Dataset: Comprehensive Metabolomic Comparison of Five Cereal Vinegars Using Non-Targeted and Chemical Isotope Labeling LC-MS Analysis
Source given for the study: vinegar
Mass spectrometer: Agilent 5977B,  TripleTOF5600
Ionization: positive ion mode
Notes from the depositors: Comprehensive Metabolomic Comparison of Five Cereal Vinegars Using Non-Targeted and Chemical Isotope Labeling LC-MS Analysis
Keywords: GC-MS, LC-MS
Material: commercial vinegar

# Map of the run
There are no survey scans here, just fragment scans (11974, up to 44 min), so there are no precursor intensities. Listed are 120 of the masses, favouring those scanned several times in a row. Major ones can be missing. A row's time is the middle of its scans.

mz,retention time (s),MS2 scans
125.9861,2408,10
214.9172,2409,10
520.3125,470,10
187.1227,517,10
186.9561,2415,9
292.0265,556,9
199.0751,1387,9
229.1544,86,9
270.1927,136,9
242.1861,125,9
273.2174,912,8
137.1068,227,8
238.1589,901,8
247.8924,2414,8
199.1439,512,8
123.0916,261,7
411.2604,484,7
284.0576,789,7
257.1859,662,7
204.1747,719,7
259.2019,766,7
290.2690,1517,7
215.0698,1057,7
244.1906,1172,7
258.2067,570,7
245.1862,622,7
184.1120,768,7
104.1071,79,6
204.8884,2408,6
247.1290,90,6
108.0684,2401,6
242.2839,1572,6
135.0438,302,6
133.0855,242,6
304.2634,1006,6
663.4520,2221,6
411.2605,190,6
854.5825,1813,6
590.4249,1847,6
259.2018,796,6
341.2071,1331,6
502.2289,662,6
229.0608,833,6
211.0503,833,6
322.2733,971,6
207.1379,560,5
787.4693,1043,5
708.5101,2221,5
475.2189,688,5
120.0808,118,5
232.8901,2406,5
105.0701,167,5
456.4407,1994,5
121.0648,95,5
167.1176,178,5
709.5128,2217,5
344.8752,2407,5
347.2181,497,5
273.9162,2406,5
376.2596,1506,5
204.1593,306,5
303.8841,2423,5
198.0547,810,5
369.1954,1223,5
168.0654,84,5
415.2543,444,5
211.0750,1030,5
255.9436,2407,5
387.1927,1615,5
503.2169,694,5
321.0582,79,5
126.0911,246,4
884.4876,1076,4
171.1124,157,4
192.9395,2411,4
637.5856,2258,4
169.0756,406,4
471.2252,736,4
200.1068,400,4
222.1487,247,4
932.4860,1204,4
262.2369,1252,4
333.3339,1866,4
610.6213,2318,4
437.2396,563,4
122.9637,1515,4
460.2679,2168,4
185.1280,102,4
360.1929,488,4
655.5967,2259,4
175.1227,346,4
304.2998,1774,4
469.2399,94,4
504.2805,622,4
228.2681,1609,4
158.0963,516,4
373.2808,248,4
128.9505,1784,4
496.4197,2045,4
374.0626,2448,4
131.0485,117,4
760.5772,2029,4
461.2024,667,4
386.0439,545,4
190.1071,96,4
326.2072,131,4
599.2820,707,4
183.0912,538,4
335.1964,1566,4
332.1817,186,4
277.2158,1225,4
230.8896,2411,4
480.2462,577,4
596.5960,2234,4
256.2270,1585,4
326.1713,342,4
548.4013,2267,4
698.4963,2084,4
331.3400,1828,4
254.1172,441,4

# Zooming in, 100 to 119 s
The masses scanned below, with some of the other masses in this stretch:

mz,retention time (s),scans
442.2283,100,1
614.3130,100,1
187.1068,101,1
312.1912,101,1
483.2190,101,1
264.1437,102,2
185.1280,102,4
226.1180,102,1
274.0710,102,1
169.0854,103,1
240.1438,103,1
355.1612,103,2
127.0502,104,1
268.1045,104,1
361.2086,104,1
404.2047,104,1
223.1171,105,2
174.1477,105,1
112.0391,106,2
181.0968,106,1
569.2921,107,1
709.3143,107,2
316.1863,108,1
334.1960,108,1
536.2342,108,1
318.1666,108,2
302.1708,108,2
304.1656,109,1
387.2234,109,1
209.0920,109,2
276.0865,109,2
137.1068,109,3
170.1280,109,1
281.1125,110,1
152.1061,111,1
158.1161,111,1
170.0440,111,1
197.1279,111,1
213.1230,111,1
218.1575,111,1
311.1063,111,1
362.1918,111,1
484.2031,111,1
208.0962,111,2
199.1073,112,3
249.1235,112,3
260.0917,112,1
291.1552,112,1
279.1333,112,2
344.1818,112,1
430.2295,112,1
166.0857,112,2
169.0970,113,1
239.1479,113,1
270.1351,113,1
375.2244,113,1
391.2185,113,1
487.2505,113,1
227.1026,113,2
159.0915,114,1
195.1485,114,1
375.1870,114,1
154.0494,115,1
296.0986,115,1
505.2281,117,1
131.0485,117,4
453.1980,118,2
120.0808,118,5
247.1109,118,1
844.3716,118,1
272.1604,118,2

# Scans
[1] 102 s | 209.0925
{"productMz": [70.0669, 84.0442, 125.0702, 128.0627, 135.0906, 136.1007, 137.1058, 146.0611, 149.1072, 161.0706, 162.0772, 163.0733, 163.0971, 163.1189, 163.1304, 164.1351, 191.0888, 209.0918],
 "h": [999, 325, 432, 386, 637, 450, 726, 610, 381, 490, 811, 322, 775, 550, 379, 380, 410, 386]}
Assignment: Best ion formula, uncertain: C10H13N2O3+. Another ion of the same compound would help confirm this.

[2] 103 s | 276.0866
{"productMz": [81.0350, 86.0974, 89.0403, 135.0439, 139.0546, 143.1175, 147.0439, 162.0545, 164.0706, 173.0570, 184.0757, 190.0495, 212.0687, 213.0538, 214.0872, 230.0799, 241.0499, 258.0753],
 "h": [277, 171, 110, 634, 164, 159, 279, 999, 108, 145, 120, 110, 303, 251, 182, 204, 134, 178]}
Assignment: C14H14NO5+; most likely C14H13NO5 as [M+H]+. No structure assigned.
Fragment ions:
  258.0753 C14H12NO4+ (loss of H2O)
  241.0499 C14H9O4+ (loss of H2O + NH3)
  230.0799 C13H12NO3+ (loss of CH2O2)
  214.0872 C13H12NO2+ (loss of CH2O3)
  213.0538 C13H9O3+ (loss of CH5NO2)
  212.0687 C10H12O5+•
  190.0495 C10H8NO3+ (loss of C4H6O2)
  184.0757 C12H10NO+ (loss of C2H4O4)
  164.0706 C9H10NO2+
  162.0545 C9H8NO2+
  147.0439 C9H7O2+
  139.0546 C11H7+
  135.0439 C8H7O2+

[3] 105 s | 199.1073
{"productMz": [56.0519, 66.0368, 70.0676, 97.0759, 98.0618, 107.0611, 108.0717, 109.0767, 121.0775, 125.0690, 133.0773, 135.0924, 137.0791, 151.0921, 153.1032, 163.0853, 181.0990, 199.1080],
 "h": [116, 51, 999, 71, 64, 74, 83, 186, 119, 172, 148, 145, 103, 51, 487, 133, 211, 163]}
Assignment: C9H15N2O3+; most likely C9H14N2O3 as [M+H]+. No structure assigned.

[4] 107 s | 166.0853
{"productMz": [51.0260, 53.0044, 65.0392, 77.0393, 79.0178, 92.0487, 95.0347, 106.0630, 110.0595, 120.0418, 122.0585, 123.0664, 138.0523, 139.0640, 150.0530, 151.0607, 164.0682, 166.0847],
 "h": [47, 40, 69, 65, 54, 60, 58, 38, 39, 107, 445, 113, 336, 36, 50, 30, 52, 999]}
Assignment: Low-mass fragments fit 95.0347 C3H3N4+, 79.0178 C5H3O+, 77.0393 C6H5+, 65.0392 C5H5+.

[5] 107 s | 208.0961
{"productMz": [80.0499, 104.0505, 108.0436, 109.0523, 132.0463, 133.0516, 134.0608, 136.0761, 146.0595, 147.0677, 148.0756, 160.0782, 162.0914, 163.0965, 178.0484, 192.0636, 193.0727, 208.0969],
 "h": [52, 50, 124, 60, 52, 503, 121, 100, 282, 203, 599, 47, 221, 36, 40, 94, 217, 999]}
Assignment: C11H14NO3+; most likely C11H13NO3 as [M+H]+. No structure assigned.
Fragment ions:
  208.0969 C11H14NO3+ precursor
  193.0727 C10H11NO3+•
  162.0914 C10H12NO+ (loss of CH2O2)
  148.0756 C9H10NO+ (loss of C2H4O2)
  147.0677 C9H9NO+•
  146.0595 C9H8NO+ (loss of C2H6O2)
  136.0761 C8H10NO+ (loss of C3H4O2)
  134.0608 C8H8NO+ (loss of C3H6O2)
  133.0516 C8H7NO+•
  109.0523 C6H7NO+•
  108.0436 C6H6NO+
  104.0505 C7H6N+
  80.0499 C5H6N+

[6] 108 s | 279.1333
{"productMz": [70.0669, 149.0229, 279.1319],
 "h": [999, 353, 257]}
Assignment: The ion is C14H19N2O4+. A better scan would help confirm this. Some main peaks are unassigned, so the spectrum may be mixed.

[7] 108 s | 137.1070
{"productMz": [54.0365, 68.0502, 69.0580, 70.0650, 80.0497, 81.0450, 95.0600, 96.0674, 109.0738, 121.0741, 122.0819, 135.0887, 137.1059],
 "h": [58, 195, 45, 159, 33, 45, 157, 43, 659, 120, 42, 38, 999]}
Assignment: Precursor loses C3H6 to 95.0600. Low-mass fragments fit 122.0819 C4H12NO3+, 95.0600 C5H7N2+, 81.0450 C4H5N2+, 70.0650 C4H8N+, 68.0502 C4H6N+.

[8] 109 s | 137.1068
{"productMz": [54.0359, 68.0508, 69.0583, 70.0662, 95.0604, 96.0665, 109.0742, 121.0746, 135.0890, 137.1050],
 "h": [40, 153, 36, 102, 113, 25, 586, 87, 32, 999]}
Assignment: Precursor loses C3H6 to 95.0604. Low-mass fragments fit 95.0604 C5H7N2+, 70.0662 C4H8N+.

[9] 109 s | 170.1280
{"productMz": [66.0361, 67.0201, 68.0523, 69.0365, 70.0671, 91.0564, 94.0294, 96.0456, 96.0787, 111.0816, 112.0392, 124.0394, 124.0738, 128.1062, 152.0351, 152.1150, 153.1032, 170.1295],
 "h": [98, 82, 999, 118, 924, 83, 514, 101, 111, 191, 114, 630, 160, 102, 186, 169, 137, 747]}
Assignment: C8H16N3O+; most likely C8H15N3O as [M+H]+. No structure assigned. Some main peaks are unassigned, so the spectrum may be mixed.

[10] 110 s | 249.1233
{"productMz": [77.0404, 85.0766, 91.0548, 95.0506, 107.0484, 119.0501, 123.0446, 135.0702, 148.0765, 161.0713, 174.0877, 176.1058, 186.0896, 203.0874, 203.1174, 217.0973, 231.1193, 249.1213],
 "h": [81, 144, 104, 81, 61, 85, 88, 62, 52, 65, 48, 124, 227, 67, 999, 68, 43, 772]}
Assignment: Precursor loses CH2O2 to 203.1174. Candidate ion formulas, none certain: C13H17N2O3+ 0.94. The first would be C13H16N2O3 as [M+H]+. Under C13H17N2O3+: peaks explained: 217.0973 C12H13N2O2+, 203.1174 C12H15N2O+, 161.0713 C9H9N2O+, 148.0765 C9H10NO+, 123.0446 C7H7O2+, 119.0501 C8H7O+, 107.0484 C7H7O+, 91.0548 C7H7+, 85.0766 C4H9N2+.

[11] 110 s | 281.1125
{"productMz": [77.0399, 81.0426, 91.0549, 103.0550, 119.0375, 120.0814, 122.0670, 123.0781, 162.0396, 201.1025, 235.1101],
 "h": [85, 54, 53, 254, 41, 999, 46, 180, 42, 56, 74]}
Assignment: Low-mass fragments fit 120.0814 C8H10N+, 103.0550 C8H7+, 91.0549 C7H7+. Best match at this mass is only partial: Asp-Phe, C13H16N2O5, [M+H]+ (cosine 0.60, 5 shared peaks).

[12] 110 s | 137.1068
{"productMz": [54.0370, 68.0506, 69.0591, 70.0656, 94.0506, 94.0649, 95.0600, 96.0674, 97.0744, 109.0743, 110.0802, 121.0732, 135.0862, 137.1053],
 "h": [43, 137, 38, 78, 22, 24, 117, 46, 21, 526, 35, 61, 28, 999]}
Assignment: Precursor loses C3H6 to 95.0600. Low-mass fragments fit 95.0600 C5H7N2+, 70.0656 C4H8N+, 68.0506 C4H6N+.

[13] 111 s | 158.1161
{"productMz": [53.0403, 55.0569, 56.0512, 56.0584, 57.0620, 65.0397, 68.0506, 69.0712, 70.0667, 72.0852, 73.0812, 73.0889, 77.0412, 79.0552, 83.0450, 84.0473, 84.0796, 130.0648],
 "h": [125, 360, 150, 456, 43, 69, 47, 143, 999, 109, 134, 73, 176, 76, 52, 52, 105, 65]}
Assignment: No annotation.

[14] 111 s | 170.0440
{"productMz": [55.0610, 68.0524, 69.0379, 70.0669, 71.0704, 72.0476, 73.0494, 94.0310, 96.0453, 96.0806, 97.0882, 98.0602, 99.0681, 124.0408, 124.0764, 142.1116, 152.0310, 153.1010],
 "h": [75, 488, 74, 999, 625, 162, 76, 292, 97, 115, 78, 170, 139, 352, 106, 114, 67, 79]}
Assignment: Low-mass fragments fit 96.0453 C5H6NO+.

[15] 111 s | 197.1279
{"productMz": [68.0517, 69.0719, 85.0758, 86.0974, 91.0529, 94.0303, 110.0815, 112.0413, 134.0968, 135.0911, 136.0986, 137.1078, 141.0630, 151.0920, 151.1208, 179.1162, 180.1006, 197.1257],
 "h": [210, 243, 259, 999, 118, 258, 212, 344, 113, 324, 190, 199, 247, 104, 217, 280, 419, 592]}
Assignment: Precursor loses C2H4O2 to 137.1078. Low-mass fragments fit 137.1078 C8H13N2+, 134.0968 C9H12N+, 86.0974 C5H12N+, 85.0758 C4H9N2+.

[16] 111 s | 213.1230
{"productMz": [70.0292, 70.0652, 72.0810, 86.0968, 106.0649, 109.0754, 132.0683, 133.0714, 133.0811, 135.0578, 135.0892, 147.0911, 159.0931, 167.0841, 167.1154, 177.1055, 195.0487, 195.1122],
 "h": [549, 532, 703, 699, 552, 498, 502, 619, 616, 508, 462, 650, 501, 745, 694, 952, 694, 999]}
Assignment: Precursor loses H2O to 195.1122, 3 H2O to 159.0931. Low-mass fragments fit 106.0649 C7H8N+, 86.0968 C5H12N+, 72.0810 C4H10N+, 70.0652 C4H8N+, 70.0292 C3H4NO+.

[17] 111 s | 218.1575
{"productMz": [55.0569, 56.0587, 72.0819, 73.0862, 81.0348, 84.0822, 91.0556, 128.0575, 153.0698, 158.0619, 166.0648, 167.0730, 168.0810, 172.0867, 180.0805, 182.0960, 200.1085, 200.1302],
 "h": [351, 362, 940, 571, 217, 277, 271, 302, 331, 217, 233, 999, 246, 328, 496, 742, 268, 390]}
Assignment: Low-mass fragments fit 72.0819 C4H10N+.

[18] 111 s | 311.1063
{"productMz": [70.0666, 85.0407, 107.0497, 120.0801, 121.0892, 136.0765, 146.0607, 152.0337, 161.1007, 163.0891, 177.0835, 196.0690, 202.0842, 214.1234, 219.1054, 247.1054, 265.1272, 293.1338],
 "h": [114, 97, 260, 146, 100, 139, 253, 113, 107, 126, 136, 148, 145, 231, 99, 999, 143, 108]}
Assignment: Low-mass fragments fit 136.0765 C8H10NO+, 85.0407 C3H5N2O+.

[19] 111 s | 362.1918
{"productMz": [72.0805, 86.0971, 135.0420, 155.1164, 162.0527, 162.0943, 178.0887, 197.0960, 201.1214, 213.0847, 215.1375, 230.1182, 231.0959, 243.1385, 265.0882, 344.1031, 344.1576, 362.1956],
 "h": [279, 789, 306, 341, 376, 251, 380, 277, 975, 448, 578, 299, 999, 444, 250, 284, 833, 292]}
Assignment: Best ion formula, uncertain: C15H28N3O7+.
Fragment ions:
  362.1956 C15H28N3O7+ precursor
  344.1576 C15H24N2O7+•
  243.1385 C14H17N3O+•
  230.1182 C14H16NO2+
  197.0960 C14H13O+
  135.0420 C6H5N3O+•
  86.0971 C5H12N+
  72.0805 C4H10N+
Chance of each structure for C15H27N3O7 [M+H]+:
  Leu-Glu-Thr, CC(C)CC(N)C(=O)NC(CCC(=O)O)C(=O)NC(C(=O)O)C(C)O: 0.08
  Leu-Thr-Glu, CC(C)CC(N)C(=O)NC(C(=O)NC(CCC(=O)O)C(=O)O)C(C)O: 0.06
  Ile-Glu-Thr, CCC(C)C(N)C(=O)NC(CCC(=O)O)C(=O)NC(C(=O)O)C(C)O: 0.06
  CC(C)CC(N)C(=O)NC(CCC(=O)O)C(=O)NC(CCO)C(=O)O (in silico): 0.03
  something else: 0.77

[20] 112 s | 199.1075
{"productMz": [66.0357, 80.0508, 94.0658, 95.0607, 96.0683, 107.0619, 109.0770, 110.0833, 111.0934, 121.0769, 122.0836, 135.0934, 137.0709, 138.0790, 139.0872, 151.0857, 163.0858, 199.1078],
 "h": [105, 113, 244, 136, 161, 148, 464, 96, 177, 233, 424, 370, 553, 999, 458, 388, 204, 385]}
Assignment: C9H15N2O3+; most likely C9H14N2O3 as [M+H]+. No structure assigned.
Fragment ions:
  199.1078 C9H15N2O3+ precursor
  163.0858 C9H11N2O+ (loss of 2 H2O)
  151.0857 C8H11N2O+ (loss of CH4O2)
  139.0872 C7H11N2O+ (loss of C2H4O2)
  138.0790 C7H10N2O+•
  137.0709 C7H9N2O+ (loss of C2H6O2)
  122.0836 C7H10N2+•
  121.0769 C7H9N2+ (loss of C2H6O3)
  109.0770 C6H9N2+ (loss of C3H6O3)
  95.0607 C5H7N2+
  94.0658 C6H8N+
  80.0508 C5H6N+

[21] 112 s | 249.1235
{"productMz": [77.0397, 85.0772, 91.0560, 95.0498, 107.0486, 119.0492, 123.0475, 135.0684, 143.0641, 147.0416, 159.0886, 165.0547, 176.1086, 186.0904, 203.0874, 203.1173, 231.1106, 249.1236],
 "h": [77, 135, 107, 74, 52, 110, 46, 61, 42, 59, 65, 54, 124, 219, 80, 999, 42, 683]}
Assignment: C13H17N2O3+; most likely C13H16N2O3 as [M+H]+. No structure assigned.
Fragment ions:
  249.1236 C13H17N2O3+ precursor
  203.1173 C12H15N2O+ (loss of CH2O2)
  186.0904 C12H12NO+ (loss of CH5NO2)
  165.0547 C9H9O3+ (loss of C4H8N2)
  119.0492 C8H7O+
  107.0486 C7H7O+
  95.0498 C6H7O+
  85.0772 C4H9N2+
  77.0397 C6H5+

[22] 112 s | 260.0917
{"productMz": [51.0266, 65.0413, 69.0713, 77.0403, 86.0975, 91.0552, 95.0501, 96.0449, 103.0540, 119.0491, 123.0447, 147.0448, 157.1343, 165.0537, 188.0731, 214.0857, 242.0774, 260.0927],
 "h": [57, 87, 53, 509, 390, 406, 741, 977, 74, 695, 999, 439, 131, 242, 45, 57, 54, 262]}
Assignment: C14H14NO4+; most likely C14H14NO4 as [M]+. No structure assigned.
Fragment ions:
  260.0927 C14H14NO4+ precursor
  214.0857 C13H12NO2+ (loss of CH2O2)
  165.0537 C9H9O3+ (loss of C5H5NO)
  147.0448 C9H7O2+
  123.0447 C7H7O2+
  119.0491 C8H7O+
  103.0540 C8H7+
  96.0449 C5H6NO+
  95.0501 C6H7O+
  91.0552 C7H7+
Chance of each structure for C14H14NO4 [M]+:
  O=C(O)C(Cc1ccc(O)cc1)[n+]1cccc(O)c1 (in silico): 0.22
  something else: 0.78

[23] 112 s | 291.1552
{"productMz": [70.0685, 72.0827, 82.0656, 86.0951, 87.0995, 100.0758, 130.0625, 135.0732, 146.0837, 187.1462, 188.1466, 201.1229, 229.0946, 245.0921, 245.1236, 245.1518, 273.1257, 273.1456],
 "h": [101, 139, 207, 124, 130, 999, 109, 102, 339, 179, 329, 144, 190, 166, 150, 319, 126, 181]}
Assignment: Precursor loses H2O to 273.1456, CH2O2 to 245.1518. Low-mass fragments fit 82.0656 C5H8N+. Candidate ion formulas, none certain: C13H27N2OS2+ 0.16.

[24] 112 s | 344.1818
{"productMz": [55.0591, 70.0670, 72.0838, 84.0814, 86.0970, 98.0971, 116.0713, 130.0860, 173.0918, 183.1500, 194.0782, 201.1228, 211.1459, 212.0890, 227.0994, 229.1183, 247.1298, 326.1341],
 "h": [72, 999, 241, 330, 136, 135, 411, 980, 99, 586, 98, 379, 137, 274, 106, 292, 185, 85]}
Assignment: Best ion formula, uncertain: C15H26N3O6+.
Fragment ions:
  247.1298 C10H19N2O5+ (loss of C5H7NO)
  229.1183 C10H17N2O4+
  212.0890 C5H14N3O6+
  211.1459 C11H19N2O2+
  201.1228 C9H17N2O3+
  194.0782 C5H12N3O5+
  183.1500 C10H19N2O+
  173.0918 C7H13N2O3+
  130.0860 C6H12NO2+
  116.0713 C5H10NO2+
  98.0971 C6H12N+
  86.0970 C5H12N+
  84.0814 C5H10N+
Chance of each structure for C15H25N3O6 [M+H]+:
  Pro-Ile-Asp, CCC(C)C(NC(=O)C1CCCN1)C(=O)NC(CC(=O)O)C(=O)O: 0.38
  Glu-Val-Pro, CC(C)C(NC(=O)C(N)CCC(=O)O)C(=O)N1CCCC1C(=O)O: 0.06
  something else: 0.56

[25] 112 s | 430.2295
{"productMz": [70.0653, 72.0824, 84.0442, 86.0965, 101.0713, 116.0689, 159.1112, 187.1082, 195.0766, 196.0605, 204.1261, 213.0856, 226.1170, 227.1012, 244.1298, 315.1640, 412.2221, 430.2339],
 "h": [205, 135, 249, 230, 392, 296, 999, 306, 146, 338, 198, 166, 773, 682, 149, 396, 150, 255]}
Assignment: C18H32N5O7+; most likely C18H31N5O7 as [M+H]+. No structure assigned. Class: Carboxylic acids and derivatives.
Fragment ions:
  430.2339 C18H32N5O7+ precursor
  412.2221 C18H30N5O6+ (loss of H2O)
  244.1298 C10H18N3O4+
  196.0605 C9H10NO4+
  195.0766 C9H11N2O3+
  187.1082 C8H15N2O3+
  101.0713 C4H9N2O+
  86.0965 C5H12N+
  84.0442 C4H6NO+
  70.0653 C4H8N+

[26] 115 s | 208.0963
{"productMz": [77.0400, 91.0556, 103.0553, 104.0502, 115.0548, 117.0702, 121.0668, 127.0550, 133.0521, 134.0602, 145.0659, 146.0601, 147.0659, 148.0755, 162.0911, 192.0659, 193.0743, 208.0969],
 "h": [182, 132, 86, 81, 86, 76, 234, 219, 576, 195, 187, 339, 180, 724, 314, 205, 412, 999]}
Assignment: C11H14NO3+; most likely C11H13NO3 as [M+H]+. No structure assigned.
Fragment ions:
  208.0969 C11H14NO3+ precursor
  193.0743 C10H11NO3+•
  192.0659 C10H10NO3+ (loss of CH4)
  162.0911 C10H12NO+ (loss of CH2O2)
  148.0755 C9H10NO+ (loss of C2H4O2)
  146.0601 C9H8NO+ (loss of C2H6O2)
  145.0659 C10H9O+ (loss of CH5NO2)
  134.0602 C8H8NO+ (loss of C3H6O2)
  133.0521 C8H7NO+•
  127.0550 C10H7+
  117.0702 C9H9+ (loss of C2H5NO3)
  115.0548 C9H7+ (loss of C2H7NO3)
  104.0502 C7H6N+
  103.0553 C8H7+

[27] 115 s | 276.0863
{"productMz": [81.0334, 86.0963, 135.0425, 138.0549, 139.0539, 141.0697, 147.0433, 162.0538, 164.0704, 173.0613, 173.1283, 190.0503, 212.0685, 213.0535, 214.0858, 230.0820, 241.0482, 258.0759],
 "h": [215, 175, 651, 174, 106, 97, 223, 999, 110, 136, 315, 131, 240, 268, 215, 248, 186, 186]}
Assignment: C14H14NO5+; most likely C14H13NO5 as [M+H]+. No structure assigned.
Fragment ions:
  258.0759 C14H12NO4+ (loss of H2O)
  241.0482 C14H9O4+ (loss of H2O + NH3)
  230.0820 C13H12NO3+ (loss of CH2O2)
  214.0858 C13H12NO2+ (loss of CH2O3)
  213.0535 C13H9O3+ (loss of CH5NO2)
  212.0685 C10H12O5+•
  190.0503 C10H8NO3+ (loss of C4H6O2)
  164.0704 C9H10NO2+
  147.0433 C9H7O2+
  141.0697 C11H9+
  139.0539 C11H7+
  138.0549 C7H8NO2+
  81.0334 C5H5O+

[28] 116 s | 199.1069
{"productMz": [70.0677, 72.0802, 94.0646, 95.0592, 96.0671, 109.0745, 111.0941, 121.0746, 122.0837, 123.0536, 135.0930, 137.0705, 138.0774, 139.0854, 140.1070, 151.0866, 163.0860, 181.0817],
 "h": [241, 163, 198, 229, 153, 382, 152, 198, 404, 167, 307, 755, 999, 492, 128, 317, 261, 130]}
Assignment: The ion is C9H15N2O3+. Another ion of the same compound would help confirm this.

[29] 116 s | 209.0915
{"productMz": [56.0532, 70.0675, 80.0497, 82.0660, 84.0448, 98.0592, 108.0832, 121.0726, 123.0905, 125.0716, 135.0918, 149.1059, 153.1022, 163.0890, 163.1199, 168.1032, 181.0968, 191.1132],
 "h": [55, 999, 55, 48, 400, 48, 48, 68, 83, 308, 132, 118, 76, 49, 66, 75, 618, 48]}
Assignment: The ion is C10H13N2O3+. Class: Carboxylic acids and derivatives.
Fragment ions:
  181.0968 C9H13N2O2+ (loss of CO)
  153.1022 C8H13N2O+ (loss of C2O2)
  135.0918 C8H11N2+ (loss of C2H2O3)
  125.0716 C6H9N2O+ (loss of C4H4O2)
  98.0592 C5H8NO+
  84.0448 C4H6NO+
  82.0660 C5H8N+
  80.0497 C5H6N+
Chance of each structure:
  Cyclo(Pro-Glu), O=C(O)CCC1NC(=O)C2CCCN2C1=O as [M+H-H2O]+: 0.22
  1,7-diazatricyclo[7.3.0.03,7]dodecane-2,6,8-trione, O=C1C2CCC(=O)N2C(=O)C2CCCN12 as [M+H]+: 0.04
  CC1NC(C(=O)N2CCCC2C(=O)O)=CO1 as [M+H-H2O]+: 0.04
  something else: 0.70

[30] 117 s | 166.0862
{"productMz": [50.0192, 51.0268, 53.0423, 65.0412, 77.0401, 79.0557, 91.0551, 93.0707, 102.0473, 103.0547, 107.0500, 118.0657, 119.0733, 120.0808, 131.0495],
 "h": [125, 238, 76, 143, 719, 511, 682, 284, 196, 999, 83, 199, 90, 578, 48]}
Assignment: Likely Phenylalanine, NC(Cc1ccccc1)C(=O)O or a close isomer (C9H11NO2, [M+H]+).
Fragment ions:
  131.0495 C9H7O+ (loss of H2O + NH3)
  120.0808 C8H10N+ (loss of CH2O2)
  118.0657 C8H8N+ (loss of CH4O2)
  107.0500 C7H7O+ (loss of C2H5NO)
  103.0547 C8H7+ (loss of CH5NO2)
  102.0473 C8H6+•
  93.0707 C7H9+ (loss of C2H3NO2)
  91.0551 C7H7+ (loss of C2H5NO2)
Chance of each structure for C9H11NO2 [M+H]+:
  Phenylalanine, NC(Cc1ccccc1)C(=O)O: 0.44
  something else: 0.56

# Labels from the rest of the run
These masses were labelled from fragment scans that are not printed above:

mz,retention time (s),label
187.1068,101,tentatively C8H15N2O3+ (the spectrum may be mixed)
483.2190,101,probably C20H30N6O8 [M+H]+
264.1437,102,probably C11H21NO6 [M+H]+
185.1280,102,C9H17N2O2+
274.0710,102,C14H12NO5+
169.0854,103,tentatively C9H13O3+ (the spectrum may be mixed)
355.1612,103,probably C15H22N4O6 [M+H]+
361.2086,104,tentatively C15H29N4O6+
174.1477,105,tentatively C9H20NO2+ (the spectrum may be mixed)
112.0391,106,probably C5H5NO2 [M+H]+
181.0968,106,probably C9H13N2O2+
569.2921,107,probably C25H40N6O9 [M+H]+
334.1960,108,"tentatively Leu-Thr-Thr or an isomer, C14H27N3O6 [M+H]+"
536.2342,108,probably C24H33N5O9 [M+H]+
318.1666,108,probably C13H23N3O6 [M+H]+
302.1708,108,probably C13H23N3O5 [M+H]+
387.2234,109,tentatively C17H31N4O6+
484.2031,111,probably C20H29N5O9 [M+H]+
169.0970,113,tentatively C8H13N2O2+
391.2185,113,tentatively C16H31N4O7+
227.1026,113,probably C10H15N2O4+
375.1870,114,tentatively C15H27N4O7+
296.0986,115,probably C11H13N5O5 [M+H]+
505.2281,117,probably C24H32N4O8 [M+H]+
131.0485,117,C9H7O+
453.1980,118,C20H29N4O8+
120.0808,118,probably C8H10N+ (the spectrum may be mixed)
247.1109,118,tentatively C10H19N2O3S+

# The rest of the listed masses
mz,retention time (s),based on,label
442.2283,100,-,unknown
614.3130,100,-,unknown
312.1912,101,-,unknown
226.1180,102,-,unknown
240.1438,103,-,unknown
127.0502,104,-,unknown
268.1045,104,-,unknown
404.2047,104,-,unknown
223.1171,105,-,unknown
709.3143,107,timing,probably [2M+H]+ of the molecule that gives 355.1612 (C15H22N4O6)
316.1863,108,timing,probably [M+H-H2O]+ of the molecule that gives 334.1960 (tentatively Leu-Thr-Thr or an isomer)
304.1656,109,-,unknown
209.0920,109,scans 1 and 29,tentatively C10H13N2O3+
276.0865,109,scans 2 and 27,probably C14H13NO5 [M+H]+
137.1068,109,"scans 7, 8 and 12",unknown
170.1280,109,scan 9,probably C8H15N3O [M+H]+ (the spectrum may be mixed)
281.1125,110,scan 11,unknown
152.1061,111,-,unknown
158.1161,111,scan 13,unknown
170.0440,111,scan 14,unknown
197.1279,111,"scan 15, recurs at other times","unknown (perhaps background, or a peak's tail)"
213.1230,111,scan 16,unknown
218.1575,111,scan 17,unknown
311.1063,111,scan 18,unknown
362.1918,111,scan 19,tentatively C15H28N3O7+
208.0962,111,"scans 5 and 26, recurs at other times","probably C11H13NO3 [M+H]+ (perhaps background, or a peak's tail)"
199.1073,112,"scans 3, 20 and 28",probably C9H14N2O3 [M+H]+
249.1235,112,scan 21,probably C13H16N2O3 [M+H]+
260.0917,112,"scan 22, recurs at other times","probably C14H14NO4 [M]+ (perhaps background, or a peak's tail)"
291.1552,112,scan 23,unknown
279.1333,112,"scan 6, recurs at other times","probably C14H19N2O4+ (the spectrum may be mixed) (perhaps background, or a peak's tail)"
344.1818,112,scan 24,tentatively C15H26N3O6+
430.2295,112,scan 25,probably C18H31N5O7 [M+H]+
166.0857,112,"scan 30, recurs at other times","likely Phenylalanine or an isomer, C9H11NO2 [M+H]+ (perhaps background, or a peak's tail)"
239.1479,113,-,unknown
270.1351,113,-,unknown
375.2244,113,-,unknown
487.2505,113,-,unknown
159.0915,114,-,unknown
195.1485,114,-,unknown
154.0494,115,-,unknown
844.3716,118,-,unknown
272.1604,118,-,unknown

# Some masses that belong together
- At 103 s, 2 masses probably come from one molecule, C15H22N4O6: 355.1612 [M+H]+ and 709.3143 [2M+H]+.
- At 108 s, 2 masses probably come from one molecule, tentatively Leu-Thr-Thr or an isomer (C14H27N3O6): 334.1960 [M+H]+ and 316.1863 [M+H-H2O]+.